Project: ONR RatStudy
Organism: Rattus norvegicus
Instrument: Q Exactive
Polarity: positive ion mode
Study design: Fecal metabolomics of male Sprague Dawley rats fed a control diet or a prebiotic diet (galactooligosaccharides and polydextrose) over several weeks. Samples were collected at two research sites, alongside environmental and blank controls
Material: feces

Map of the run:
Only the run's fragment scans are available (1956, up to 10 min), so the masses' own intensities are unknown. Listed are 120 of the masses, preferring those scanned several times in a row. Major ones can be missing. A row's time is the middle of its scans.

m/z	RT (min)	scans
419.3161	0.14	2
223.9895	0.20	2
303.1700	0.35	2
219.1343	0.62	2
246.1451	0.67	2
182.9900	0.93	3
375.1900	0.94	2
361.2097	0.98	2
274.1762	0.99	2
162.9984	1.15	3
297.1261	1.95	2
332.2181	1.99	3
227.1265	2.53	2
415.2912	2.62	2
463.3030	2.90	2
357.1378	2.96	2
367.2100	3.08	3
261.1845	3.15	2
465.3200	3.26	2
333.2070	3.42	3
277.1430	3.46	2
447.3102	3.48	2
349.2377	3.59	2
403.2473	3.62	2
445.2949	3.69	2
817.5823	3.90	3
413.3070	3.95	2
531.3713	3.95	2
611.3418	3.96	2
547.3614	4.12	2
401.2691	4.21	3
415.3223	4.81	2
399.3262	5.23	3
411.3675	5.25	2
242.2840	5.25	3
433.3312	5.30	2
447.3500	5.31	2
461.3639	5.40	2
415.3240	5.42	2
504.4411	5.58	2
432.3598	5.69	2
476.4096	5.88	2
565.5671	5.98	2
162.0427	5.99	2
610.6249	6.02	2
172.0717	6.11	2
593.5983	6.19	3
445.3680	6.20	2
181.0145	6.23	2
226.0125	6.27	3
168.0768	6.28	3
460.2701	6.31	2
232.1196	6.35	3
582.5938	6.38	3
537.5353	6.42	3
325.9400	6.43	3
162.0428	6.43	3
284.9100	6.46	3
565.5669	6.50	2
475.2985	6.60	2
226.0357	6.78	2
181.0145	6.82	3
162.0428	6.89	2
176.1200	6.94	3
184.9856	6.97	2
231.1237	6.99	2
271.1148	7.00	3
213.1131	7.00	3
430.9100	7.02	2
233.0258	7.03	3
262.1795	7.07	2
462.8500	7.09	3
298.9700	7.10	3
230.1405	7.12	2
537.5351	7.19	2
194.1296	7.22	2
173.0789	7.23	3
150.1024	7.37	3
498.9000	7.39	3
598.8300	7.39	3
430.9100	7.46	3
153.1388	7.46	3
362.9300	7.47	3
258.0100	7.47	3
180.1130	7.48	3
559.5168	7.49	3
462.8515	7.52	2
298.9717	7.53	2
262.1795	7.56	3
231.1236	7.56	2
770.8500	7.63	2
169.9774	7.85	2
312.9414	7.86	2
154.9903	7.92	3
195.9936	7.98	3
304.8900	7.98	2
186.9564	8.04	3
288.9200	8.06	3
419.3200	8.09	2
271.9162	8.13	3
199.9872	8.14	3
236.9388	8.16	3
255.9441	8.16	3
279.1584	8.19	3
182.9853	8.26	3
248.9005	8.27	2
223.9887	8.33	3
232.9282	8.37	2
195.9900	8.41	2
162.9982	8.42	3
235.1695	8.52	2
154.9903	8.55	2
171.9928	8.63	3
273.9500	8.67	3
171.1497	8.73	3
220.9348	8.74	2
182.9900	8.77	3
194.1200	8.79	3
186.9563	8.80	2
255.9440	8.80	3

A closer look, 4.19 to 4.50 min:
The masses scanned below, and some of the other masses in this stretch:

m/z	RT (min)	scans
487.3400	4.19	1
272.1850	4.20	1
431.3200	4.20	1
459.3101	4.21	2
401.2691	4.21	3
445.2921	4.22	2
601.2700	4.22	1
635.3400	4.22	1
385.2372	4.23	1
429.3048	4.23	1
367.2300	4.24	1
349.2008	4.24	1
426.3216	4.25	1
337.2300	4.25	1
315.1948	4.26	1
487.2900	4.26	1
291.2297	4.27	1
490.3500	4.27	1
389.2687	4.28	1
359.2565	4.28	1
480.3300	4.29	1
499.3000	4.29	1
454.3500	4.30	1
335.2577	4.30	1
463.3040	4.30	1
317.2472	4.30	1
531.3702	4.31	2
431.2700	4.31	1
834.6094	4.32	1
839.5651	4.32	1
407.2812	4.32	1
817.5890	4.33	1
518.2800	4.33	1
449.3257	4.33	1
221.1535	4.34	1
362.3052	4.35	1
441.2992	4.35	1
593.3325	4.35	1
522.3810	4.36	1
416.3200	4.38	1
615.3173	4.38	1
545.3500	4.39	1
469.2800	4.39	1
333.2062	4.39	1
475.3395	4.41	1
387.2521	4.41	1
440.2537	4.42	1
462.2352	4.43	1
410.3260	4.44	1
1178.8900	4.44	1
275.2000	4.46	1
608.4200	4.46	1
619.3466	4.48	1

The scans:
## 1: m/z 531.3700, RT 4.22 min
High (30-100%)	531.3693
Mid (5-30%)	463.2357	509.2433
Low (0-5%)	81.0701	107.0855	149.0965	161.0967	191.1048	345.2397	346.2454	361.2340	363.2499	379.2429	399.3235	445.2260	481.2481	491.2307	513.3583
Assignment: Tentative composition C32H51O6+. A better scan would help confirm this.

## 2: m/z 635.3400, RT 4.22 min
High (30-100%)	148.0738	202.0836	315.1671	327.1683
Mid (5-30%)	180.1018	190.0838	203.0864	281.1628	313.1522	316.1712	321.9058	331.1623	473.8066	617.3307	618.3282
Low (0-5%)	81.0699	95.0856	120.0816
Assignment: Tentative composition C33H48N4NaO7+. Confidence 0.69.
Fragment ions: m/z 617.3307 C33H46N4NaO6+ loss of H2O; m/z 190.0838 C9H13NNaO2+; m/z 180.1018 C10H14NO2+; m/z 148.0738 C7H11NNaO+; m/z 120.0816 C8H10N+; m/z 95.0856 C7H11+; m/z 81.0699 C6H9+

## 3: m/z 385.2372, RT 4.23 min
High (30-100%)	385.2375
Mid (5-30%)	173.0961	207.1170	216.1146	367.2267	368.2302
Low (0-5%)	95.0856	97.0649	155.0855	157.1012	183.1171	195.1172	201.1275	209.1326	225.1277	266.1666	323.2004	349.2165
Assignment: The ion is C24H33O4+. Confidence 0.97.
Fragment ions: m/z 385.2375 precursor; m/z 367.2267 C24H31O3+ loss of H2O; m/z 349.2165 C24H29O2+ loss of 2 H2O; m/z 323.2004 C22H27O2+ loss of C2H6O2; m/z 266.1666 C19H22O+•; m/z 225.1277 C16H17O+; m/z 216.1146 C14H16O2+•; m/z 209.1326 C16H17+; m/z 207.1170 C16H15+; m/z 201.1275 C14H17O+; m/z 195.1172 C15H15+; m/z 183.1171 C14H15+; m/z 173.0961 C12H13O+; m/z 157.1012 C12H13+; m/z 155.0855 C12H11+; m/z 97.0649 C6H9O+; m/z 95.0856 C7H11+

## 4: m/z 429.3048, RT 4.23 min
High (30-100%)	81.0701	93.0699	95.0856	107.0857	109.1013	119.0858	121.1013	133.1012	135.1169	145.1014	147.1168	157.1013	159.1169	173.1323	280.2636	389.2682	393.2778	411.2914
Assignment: Small ions: 173.1323 C13H17+, 159.1169 C12H15+, 157.1013 C12H13+, 147.1168 C11H15+, 145.1014 C11H13+, 135.1169 C10H15+, 133.1012 C10H13+, 121.1013 C9H13+, 119.0858 C9H11+, 109.1013 C8H13+, 107.0857 C8H11+, 95.0856 C7H11+, 93.0699 C7H9+, 81.0701 C6H9+. Formula: undetermined. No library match.

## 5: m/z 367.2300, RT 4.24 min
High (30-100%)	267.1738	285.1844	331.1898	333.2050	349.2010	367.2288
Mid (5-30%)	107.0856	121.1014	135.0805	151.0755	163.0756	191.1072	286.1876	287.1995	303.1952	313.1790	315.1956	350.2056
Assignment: Tentative composition C20H32NO5+. What was isolated is the M+1 isotope of that ion. Confidence 0.65.

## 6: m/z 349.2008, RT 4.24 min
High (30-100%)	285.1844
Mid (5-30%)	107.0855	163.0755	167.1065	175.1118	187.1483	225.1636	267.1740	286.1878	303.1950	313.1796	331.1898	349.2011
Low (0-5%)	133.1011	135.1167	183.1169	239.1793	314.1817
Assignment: The ion is C20H29O5+. Confidence 1.00.
Fragment ions: m/z 349.2011 precursor; m/z 331.1898 C20H27O4+ loss of H2O; m/z 313.1796 C20H25O3+ loss of 2 H2O; m/z 303.1950 C19H27O3+ loss of CH2O2; m/z 285.1844 C19H25O2+ loss of CH2O2 + H2O; m/z 267.1740 C19H23O+; m/z 239.1793 C18H23+; m/z 225.1636 C17H21+; m/z 187.1483 C14H19+; m/z 183.1169 C14H15+; m/z 175.1118 C12H15O+; m/z 167.1065 C10H15O2+; m/z 163.0755 C10H11O2+; m/z 135.1167 C10H15+; m/z 133.1011 C10H13+; m/z 107.0855 C8H11+

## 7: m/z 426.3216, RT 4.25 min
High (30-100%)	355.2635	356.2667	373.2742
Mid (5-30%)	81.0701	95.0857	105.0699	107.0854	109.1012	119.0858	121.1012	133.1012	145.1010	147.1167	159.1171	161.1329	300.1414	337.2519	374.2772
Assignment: cholic acid, CC(CCC(=O)O)C1CCC2C3C(O)CC4CC(O)CCC4(C)C3CC(O)C12C or a close isomer (C24H40O5, [M+NH4]+). Confidence 0.96. Class: Steroids and steroid derivatives.
Fragment ions: m/z 373.2742 C24H37O3+ loss of 2 H2O + NH3; m/z 355.2635 C24H35O2+; m/z 337.2519 C24H33O+; m/z 161.1329 C12H17+; m/z 159.1171 C12H15+; m/z 147.1167 C11H15+; m/z 145.1010 C11H13+; m/z 133.1012 C10H13+; m/z 121.1012 C9H13+; m/z 119.0858 C9H11+; m/z 109.1012 C8H13+; m/z 107.0854 C8H11+; m/z 105.0699 C8H9+; m/z 95.0857 C7H11+; m/z 81.0701 C6H9+
Structure candidates for C24H40O5 [M+NH4]+, most likely first: cholic acid, CC(CCC(=O)O)C1CCC2C3C(O)CC4CC(O)CCC4(C)C3CC(O)C12C, p=44%; Muricholic acid, CC(CCC(=O)O)C1CCC2C3C(O)C(O)C4CC(O)CCC4(C)C3CCC12C, p=10%; CC(CCC(=O)O)C1C(O)CC2C3C(O)CC4CCCCC4(C)C3CC(O)C21C, p=7%; CC(CCC(=O)O)C1CC(O)C2C3CCC4CC(O)CCC4(C)C3C(O)CC12C, p=5%; 1,3,12-Trihydroxycholan-24-oic acid, CC(CCC(=O)O)C1CCC2C3CCC4CC(O)CC(O)C4(C)C3CC(O)C12C, p=4%; other, p=30%

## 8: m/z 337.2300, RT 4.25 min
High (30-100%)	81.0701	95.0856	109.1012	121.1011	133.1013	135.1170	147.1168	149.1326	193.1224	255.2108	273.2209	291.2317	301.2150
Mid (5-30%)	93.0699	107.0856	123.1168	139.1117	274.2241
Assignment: Small ions: 149.1326 C11H17+, 147.1168 C11H15+, 135.1170 C10H15+, 133.1013 C10H13+, 123.1168 C9H15+, 121.1011 C9H13+, 109.1012 C8H13+, 107.0856 C8H11+, 95.0856 C7H11+, 93.0699 C7H9+, 81.0701 C6H9+. Formula: undetermined. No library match.

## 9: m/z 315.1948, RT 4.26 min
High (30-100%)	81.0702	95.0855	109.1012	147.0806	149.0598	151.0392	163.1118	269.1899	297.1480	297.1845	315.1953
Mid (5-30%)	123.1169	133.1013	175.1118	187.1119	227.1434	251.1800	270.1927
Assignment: The ion is C20H27O3+. Confidence 1.00.
Fragment ions: m/z 315.1953 precursor; m/z 297.1845 C20H25O2+ loss of H2O; m/z 269.1899 C19H25O+ loss of CH2O2; m/z 251.1800 C19H23+ loss of CH2O2 + H2O; m/z 227.1434 C16H19O+ loss of C4H8O2; m/z 187.1119 C13H15O+; m/z 175.1118 C12H15O+; m/z 163.1118 C11H15O+; m/z 151.0392 C8H7O3+; m/z 149.0598 C9H9O2+; m/z 147.0806 C10H11O+; m/z 133.1013 C10H13+; m/z 123.1169 C9H15+; m/z 109.1012 C8H13+; m/z 95.0855 C7H11+; m/z 81.0702 C6H9+

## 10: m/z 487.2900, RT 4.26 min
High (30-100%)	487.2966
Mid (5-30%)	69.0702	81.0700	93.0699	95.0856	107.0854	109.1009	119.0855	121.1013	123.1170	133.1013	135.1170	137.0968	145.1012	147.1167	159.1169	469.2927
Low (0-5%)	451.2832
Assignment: Small ions: 159.1169 C12H15+, 147.1167 C11H15+, 145.1012 C11H13+, 137.0968 C9H13O+, 135.1170 C10H15+, 133.1013 C10H13+, 123.1170 C9H15+, 121.1013 C9H13+, 119.0855 C9H11+, 109.1009 C8H13+, 107.0854 C8H11+, 95.0856 C7H11+, 93.0699 C7H9+, 81.0700 C6H9+, 69.0702 C5H9+. Formula: undetermined. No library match.

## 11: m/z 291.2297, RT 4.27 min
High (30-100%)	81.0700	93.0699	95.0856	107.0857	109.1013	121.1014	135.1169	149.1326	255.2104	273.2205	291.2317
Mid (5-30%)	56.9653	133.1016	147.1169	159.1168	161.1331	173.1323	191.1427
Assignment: The ion is C19H31O2+. Confidence 1.00.
Fragment ions: m/z 291.2317 precursor; m/z 273.2205 C19H29O+ loss of H2O; m/z 255.2104 C19H27+ loss of 2 H2O; m/z 191.1427 C13H19O+; m/z 173.1323 C13H17+; m/z 161.1331 C12H17+; m/z 159.1168 C12H15+; m/z 149.1326 C11H17+; m/z 147.1169 C11H15+; m/z 135.1169 C10H15+; m/z 133.1016 C10H13+; m/z 121.1014 C9H13+; m/z 109.1013 C8H13+; m/z 107.0857 C8H11+; m/z 95.0856 C7H11+; m/z 93.0699 C7H9+; m/z 81.0700 C6H9+

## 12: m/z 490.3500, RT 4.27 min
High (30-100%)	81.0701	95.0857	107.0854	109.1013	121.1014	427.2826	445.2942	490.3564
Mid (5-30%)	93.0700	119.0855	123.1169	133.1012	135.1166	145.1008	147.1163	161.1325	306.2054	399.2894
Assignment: The ion is C29H48NO5+. A better scan would help confirm this. Confidence 0.92.
Fragment ions: m/z 490.3564 precursor; m/z 445.2942 C27H41O5+ loss of C2H7N; m/z 427.2826 C27H39O4+; m/z 399.2894 C26H39O3+ loss of C3H9NO2; m/z 306.2054 C18H28NO3+; m/z 161.1325 C12H17+; m/z 147.1163 C11H15+; m/z 145.1008 C11H13+; m/z 135.1166 C10H15+; m/z 133.1012 C10H13+; m/z 123.1169 C9H15+; m/z 121.1014 C9H13+; m/z 119.0855 C9H11+; m/z 109.1013 C8H13+; m/z 107.0854 C8H11+; m/z 95.0857 C7H11+; m/z 93.0700 C7H9+; m/z 81.0701 C6H9+

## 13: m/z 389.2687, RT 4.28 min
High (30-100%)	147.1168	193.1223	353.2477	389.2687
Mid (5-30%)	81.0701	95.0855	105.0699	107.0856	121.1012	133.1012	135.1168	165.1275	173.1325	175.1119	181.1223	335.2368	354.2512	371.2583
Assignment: The ion is C24H37O4+. Confidence 1.00. Class: Steroids and steroid derivatives.
Fragment ions: m/z 389.2687 precursor; m/z 371.2583 C24H35O3+ loss of H2O; m/z 353.2477 C24H33O2+ loss of 2 H2O; m/z 335.2368 C24H31O+ loss of 3 H2O; m/z 193.1223 C12H17O2+; m/z 181.1223 C11H17O2+; m/z 175.1119 C12H15O+; m/z 173.1325 C13H17+; m/z 165.1275 C11H17O+; m/z 147.1168 C11H15+; m/z 135.1168 C10H15+; m/z 133.1012 C10H13+; m/z 121.1012 C9H13+; m/z 107.0856 C8H11+; m/z 105.0699 C8H9+; m/z 95.0855 C7H11+; m/z 81.0701 C6H9+

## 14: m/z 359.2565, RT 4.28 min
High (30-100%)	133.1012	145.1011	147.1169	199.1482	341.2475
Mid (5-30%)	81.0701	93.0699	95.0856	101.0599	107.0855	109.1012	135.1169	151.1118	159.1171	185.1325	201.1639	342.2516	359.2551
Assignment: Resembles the [M+H-2H2O]+ spectrum of Muricholic acid (CC(CCC(=O)O)C1CCC2C3C(O)C(O)C4CC(O)CCC4(C)C3CCC12C, m/z 373.2737); the precursor differs by -CH2. Ion formula C23H35O3+. Treat the relationship as a lead only.
Fragment ions: m/z 359.2551 precursor; m/z 341.2475 C23H33O2+ loss of H2O; m/z 201.1639 C15H21+; m/z 199.1482 C15H19+; m/z 185.1325 C14H17+; m/z 159.1171 C12H15+; m/z 147.1169 C11H15+; m/z 145.1011 C11H13+; m/z 135.1169 C10H15+; m/z 133.1012 C10H13+; m/z 109.1012 C8H13+; m/z 107.0855 C8H11+; m/z 95.0856 C7H11+; m/z 93.0699 C7H9+; m/z 81.0701 C6H9+

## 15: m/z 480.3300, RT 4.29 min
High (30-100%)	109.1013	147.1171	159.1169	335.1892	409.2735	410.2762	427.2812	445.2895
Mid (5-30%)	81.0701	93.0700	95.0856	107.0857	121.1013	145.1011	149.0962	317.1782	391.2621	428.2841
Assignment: Ion C27H46NO6+, likely [M+NH4]+ of C27H42O6; structure open. Confidence 0.90.
Fragment ions: m/z 409.2735 C27H37O3+; m/z 391.2621 C27H35O2+; m/z 159.1169 C12H15+; m/z 149.0962 C10H13O+; m/z 147.1171 C11H15+; m/z 145.1011 C11H13+; m/z 121.1013 C9H13+; m/z 109.1013 C8H13+; m/z 107.0857 C8H11+; m/z 95.0856 C7H11+; m/z 93.0700 C7H9+; m/z 81.0701 C6H9+

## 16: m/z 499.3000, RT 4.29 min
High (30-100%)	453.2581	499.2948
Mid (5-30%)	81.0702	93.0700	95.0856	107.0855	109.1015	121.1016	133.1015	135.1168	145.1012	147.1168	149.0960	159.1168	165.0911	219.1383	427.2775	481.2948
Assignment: Precursor loses C2H6O to 453.2581. Small ions: 159.1168 C12H15+, 147.1168 C11H15+, 145.1012 C11H13+, 135.1168 C10H15+, 133.1015 C10H13+, 121.1016 C9H13+, 109.1015 C8H13+, 107.0855 C8H11+, 95.0856 C7H11+, 93.0700 C7H9+, 81.0702 C6H9+. Formula: undetermined. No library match.

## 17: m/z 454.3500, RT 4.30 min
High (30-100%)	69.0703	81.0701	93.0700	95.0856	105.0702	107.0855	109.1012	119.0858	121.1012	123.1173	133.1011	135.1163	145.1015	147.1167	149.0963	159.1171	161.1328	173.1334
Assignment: Ion C26H48NO5+, likely [M+NH4]+ of C26H44O5; structure open. Confidence 0.89.
Fragment ions: m/z 173.1334 C13H17+; m/z 161.1328 C12H17+; m/z 159.1171 C12H15+; m/z 149.0963 C10H13O+; m/z 147.1167 C11H15+; m/z 145.1015 C11H13+; m/z 135.1163 C10H15+; m/z 133.1011 C10H13+; m/z 123.1173 C9H15+; m/z 121.1012 C9H13+; m/z 119.0858 C9H11+; m/z 109.1012 C8H13+; m/z 107.0855 C8H11+; m/z 105.0702 C8H9+; m/z 95.0856 C7H11+; m/z 93.0700 C7H9+; m/z 81.0701 C6H9+; m/z 69.0703 C5H9+

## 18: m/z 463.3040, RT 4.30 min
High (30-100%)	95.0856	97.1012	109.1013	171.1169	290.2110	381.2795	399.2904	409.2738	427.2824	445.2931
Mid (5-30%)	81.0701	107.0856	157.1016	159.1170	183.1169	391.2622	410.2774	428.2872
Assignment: Comes out with scan 15, and the two masses fit one molecule, C27H42O6, as [M+NH4]+ there and [M+H]+ here. That would make the ion C27H43O6+.
Fragment ions: m/z 445.2931 C27H41O5+ loss of H2O; m/z 427.2824 C27H39O4+ loss of 2 H2O; m/z 409.2738 C27H37O3+ loss of 3 H2O; m/z 399.2904 C26H39O3+ loss of CH2O2 + H2O; m/z 391.2622 C27H35O2+; m/z 381.2795 C26H37O2+; m/z 183.1169 C14H15+; m/z 171.1169 C13H15+; m/z 159.1170 C12H15+; m/z 157.1016 C12H13+; m/z 109.1013 C8H13+; m/z 107.0856 C8H11+; m/z 95.0856 C7H11+; m/z 81.0701 C6H9+

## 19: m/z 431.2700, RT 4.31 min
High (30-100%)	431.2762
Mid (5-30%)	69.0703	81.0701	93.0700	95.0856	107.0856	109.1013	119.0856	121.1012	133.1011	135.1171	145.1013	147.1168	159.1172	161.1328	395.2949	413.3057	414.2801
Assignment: Precursor loses HCl to 395.2949. Small ions: 161.1328 C12H17+, 159.1172 C12H15+, 147.1168 C11H15+, 145.1013 C11H13+, 135.1171 C10H15+, 133.1011 C10H13+, 121.1012 C9H13+, 119.0856 C9H11+, 109.1013 C8H13+, 107.0856 C8H11+, 95.0856 C7H11+, 93.0700 C7H9+, 81.0701 C6H9+, 69.0703 C5H9+. Formula: undetermined. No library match.

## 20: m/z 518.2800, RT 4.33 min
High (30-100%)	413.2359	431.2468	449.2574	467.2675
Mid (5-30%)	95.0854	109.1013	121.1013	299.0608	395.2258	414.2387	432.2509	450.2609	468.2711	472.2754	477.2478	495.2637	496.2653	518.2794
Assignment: Small ions: 121.1013 C9H13+, 109.1013 C8H13+, 95.0854 C7H11+. Formula: undetermined. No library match.

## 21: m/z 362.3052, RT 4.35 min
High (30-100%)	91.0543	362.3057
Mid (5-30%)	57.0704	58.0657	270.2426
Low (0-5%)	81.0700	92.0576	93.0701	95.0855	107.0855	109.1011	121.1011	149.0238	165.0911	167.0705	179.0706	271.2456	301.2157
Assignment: [M]+ of C23H40NO2; probably C[N+](C)(CCCCCCCCCCCCCC(=O)O)Cc1ccccc1 or a near isomer. Confidence 0.74. Class: Benzene and substituted derivatives.
Fragment ions: m/z 362.3057 precursor; m/z 270.2426 C16H32NO2+ loss of C7H8; m/z 109.1011 C8H13+; m/z 95.0855 C7H11+; m/z 91.0543 C7H7+; m/z 58.0657 C3H8N+; m/z 57.0704 C4H9+

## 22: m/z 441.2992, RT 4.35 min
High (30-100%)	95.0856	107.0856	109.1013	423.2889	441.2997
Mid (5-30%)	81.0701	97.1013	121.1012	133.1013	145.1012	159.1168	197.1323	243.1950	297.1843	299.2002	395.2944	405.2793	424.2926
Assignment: The ion is C28H41O4+. Confidence 0.96.
Fragment ions: m/z 441.2997 precursor; m/z 423.2889 C28H39O3+ loss of H2O; m/z 405.2793 C28H37O2+ loss of 2 H2O; m/z 395.2944 C27H39O2+ loss of CH2O2; m/z 299.2002 C20H27O2+; m/z 297.1843 C20H25O2+; m/z 243.1950 C14H27O3+; m/z 197.1323 C15H17+; m/z 159.1168 C12H15+; m/z 145.1012 C11H13+; m/z 133.1013 C10H13+; m/z 121.1012 C9H13+; m/z 109.1013 C8H13+; m/z 107.0856 C8H11+; m/z 97.1013 C7H13+; m/z 95.0856 C7H11+; m/z 81.0701 C6H9+

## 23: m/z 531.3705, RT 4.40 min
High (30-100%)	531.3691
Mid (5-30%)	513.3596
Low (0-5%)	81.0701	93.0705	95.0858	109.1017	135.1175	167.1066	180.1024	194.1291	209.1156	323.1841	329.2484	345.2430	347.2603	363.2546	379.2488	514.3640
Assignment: Precursor loses H2O to 513.3596. Small ions: 135.1175 C10H15+, 109.1017 C8H13+, 95.0858 C7H11+, 93.0705 C7H9+, 81.0701 C6H9+. Candidate ion formulas, none certain: C33H47N4O2+ 0.18. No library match.

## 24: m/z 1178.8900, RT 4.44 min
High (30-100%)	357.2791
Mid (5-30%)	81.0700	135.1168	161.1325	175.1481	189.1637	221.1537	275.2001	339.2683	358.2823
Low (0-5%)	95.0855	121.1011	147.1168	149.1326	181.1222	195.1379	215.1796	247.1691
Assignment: Small ions: 161.1325 C12H17+, 135.1168 C10H15+, 81.0700 C6H9+. Formula: undetermined. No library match.

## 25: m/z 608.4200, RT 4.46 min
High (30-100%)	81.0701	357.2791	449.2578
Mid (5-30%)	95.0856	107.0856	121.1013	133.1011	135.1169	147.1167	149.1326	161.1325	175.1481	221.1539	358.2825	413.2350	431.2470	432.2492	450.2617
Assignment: Small ions: 161.1325 C12H17+, 149.1326 C11H17+, 147.1167 C11H15+, 135.1169 C10H15+, 133.1011 C10H13+, 121.1013 C9H13+, 107.0856 C8H11+, 95.0856 C7H11+, 81.0701 C6H9+. Formula: undetermined. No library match.

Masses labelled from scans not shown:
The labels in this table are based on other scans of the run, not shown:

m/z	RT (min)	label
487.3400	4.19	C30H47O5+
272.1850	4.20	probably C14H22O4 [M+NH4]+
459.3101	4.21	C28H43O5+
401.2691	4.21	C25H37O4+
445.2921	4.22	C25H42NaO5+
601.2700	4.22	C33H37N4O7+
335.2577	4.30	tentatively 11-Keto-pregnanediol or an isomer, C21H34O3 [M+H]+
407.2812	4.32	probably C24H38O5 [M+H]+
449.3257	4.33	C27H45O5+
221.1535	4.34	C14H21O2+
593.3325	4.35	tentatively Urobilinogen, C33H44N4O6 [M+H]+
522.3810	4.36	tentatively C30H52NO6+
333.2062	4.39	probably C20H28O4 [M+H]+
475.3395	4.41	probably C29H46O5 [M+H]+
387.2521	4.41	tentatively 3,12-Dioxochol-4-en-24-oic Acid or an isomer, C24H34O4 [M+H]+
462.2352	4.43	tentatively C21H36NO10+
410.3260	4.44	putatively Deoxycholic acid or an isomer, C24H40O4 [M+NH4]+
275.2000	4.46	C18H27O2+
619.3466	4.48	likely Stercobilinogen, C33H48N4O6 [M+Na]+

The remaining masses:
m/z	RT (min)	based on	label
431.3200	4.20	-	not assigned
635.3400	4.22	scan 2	tentatively C33H48N4NaO7+
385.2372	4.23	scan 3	C24H33O4+
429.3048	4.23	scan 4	not assigned
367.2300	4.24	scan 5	perhaps an isotope peak of C20H32NO5+
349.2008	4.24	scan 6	C20H29O5+
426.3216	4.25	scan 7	cholic acid or an isomer, C24H40O5 [M+NH4]+
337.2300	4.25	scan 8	not assigned
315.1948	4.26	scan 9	C20H27O3+
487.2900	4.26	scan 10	not assigned
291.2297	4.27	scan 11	C19H31O2+
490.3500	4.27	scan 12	probably C29H48NO5+
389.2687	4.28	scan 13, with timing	probably [M+H-H2O]+ of the molecule that gives 407.2812 (C24H38O5)
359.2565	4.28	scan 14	C23H35O3+
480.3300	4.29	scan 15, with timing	probably [M+NH4]+ of the molecule that gives 463.3040 (C27H42O6)
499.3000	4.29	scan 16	not assigned
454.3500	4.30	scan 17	probably C26H44O5 [M+NH4]+
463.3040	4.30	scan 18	probably C27H42O6 [M+H]+
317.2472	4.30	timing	probably [M+H-H2O]+ of the molecule that gives 335.2577 (tentatively 11-Keto-pregnanediol or an isomer)
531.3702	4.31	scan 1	tentatively C32H51O6+
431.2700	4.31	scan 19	not assigned
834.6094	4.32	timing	probably [2M+NH4]+ of the molecule that gives 426.3216 (cholic acid or an isomer)
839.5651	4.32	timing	probably [2M+Na]+ of the molecule that gives 426.3216 (cholic acid or an isomer)
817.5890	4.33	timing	probably [2M+H]+ of the molecule that gives 426.3216 (cholic acid or an isomer)
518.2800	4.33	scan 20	not assigned
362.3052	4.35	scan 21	likely C[N+](C)(CCCCCCCCCCCCCC(=O)O)Cc1ccccc1 or an isomer, C23H40NO2 [M]+
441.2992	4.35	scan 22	C28H41O4+
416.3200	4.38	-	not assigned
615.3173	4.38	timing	probably [M+Na]+ of the molecule that gives 593.3325 (tentatively Urobilinogen)
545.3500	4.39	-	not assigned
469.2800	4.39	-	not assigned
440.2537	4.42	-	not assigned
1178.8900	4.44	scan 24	not assigned
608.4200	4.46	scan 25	not assigned

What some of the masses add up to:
- At 4.25 min, 4 masses probably come from one molecule, cholic acid or an isomer (C24H40O5): 426.3216 [M+NH4]+, 817.5890 [2M+H]+, 839.5651 [2M+Na]+ and 834.6094 [2M+NH4]+.
- At 4.30 min, 2 masses probably come from one molecule, tentatively 11-Keto-pregnanediol or an isomer (C21H34O3): 335.2577 [M+H]+ and 317.2472 [M+H-H2O]+.
- At 4.30 min, 2 masses probably come from one molecule, C27H42O6: 463.3040 [M+H]+ and 480.3300 [M+NH4]+.
- At 4.32 min, 2 masses probably come from one molecule, C24H38O5: 407.2812 [M+H]+ and 389.2687 [M+H-H2O]+.
- At 4.35 min, 2 masses probably come from one molecule, tentatively Urobilinogen (C33H44N4O6): 593.3325 [M+H]+ and 615.3173 [M+Na]+.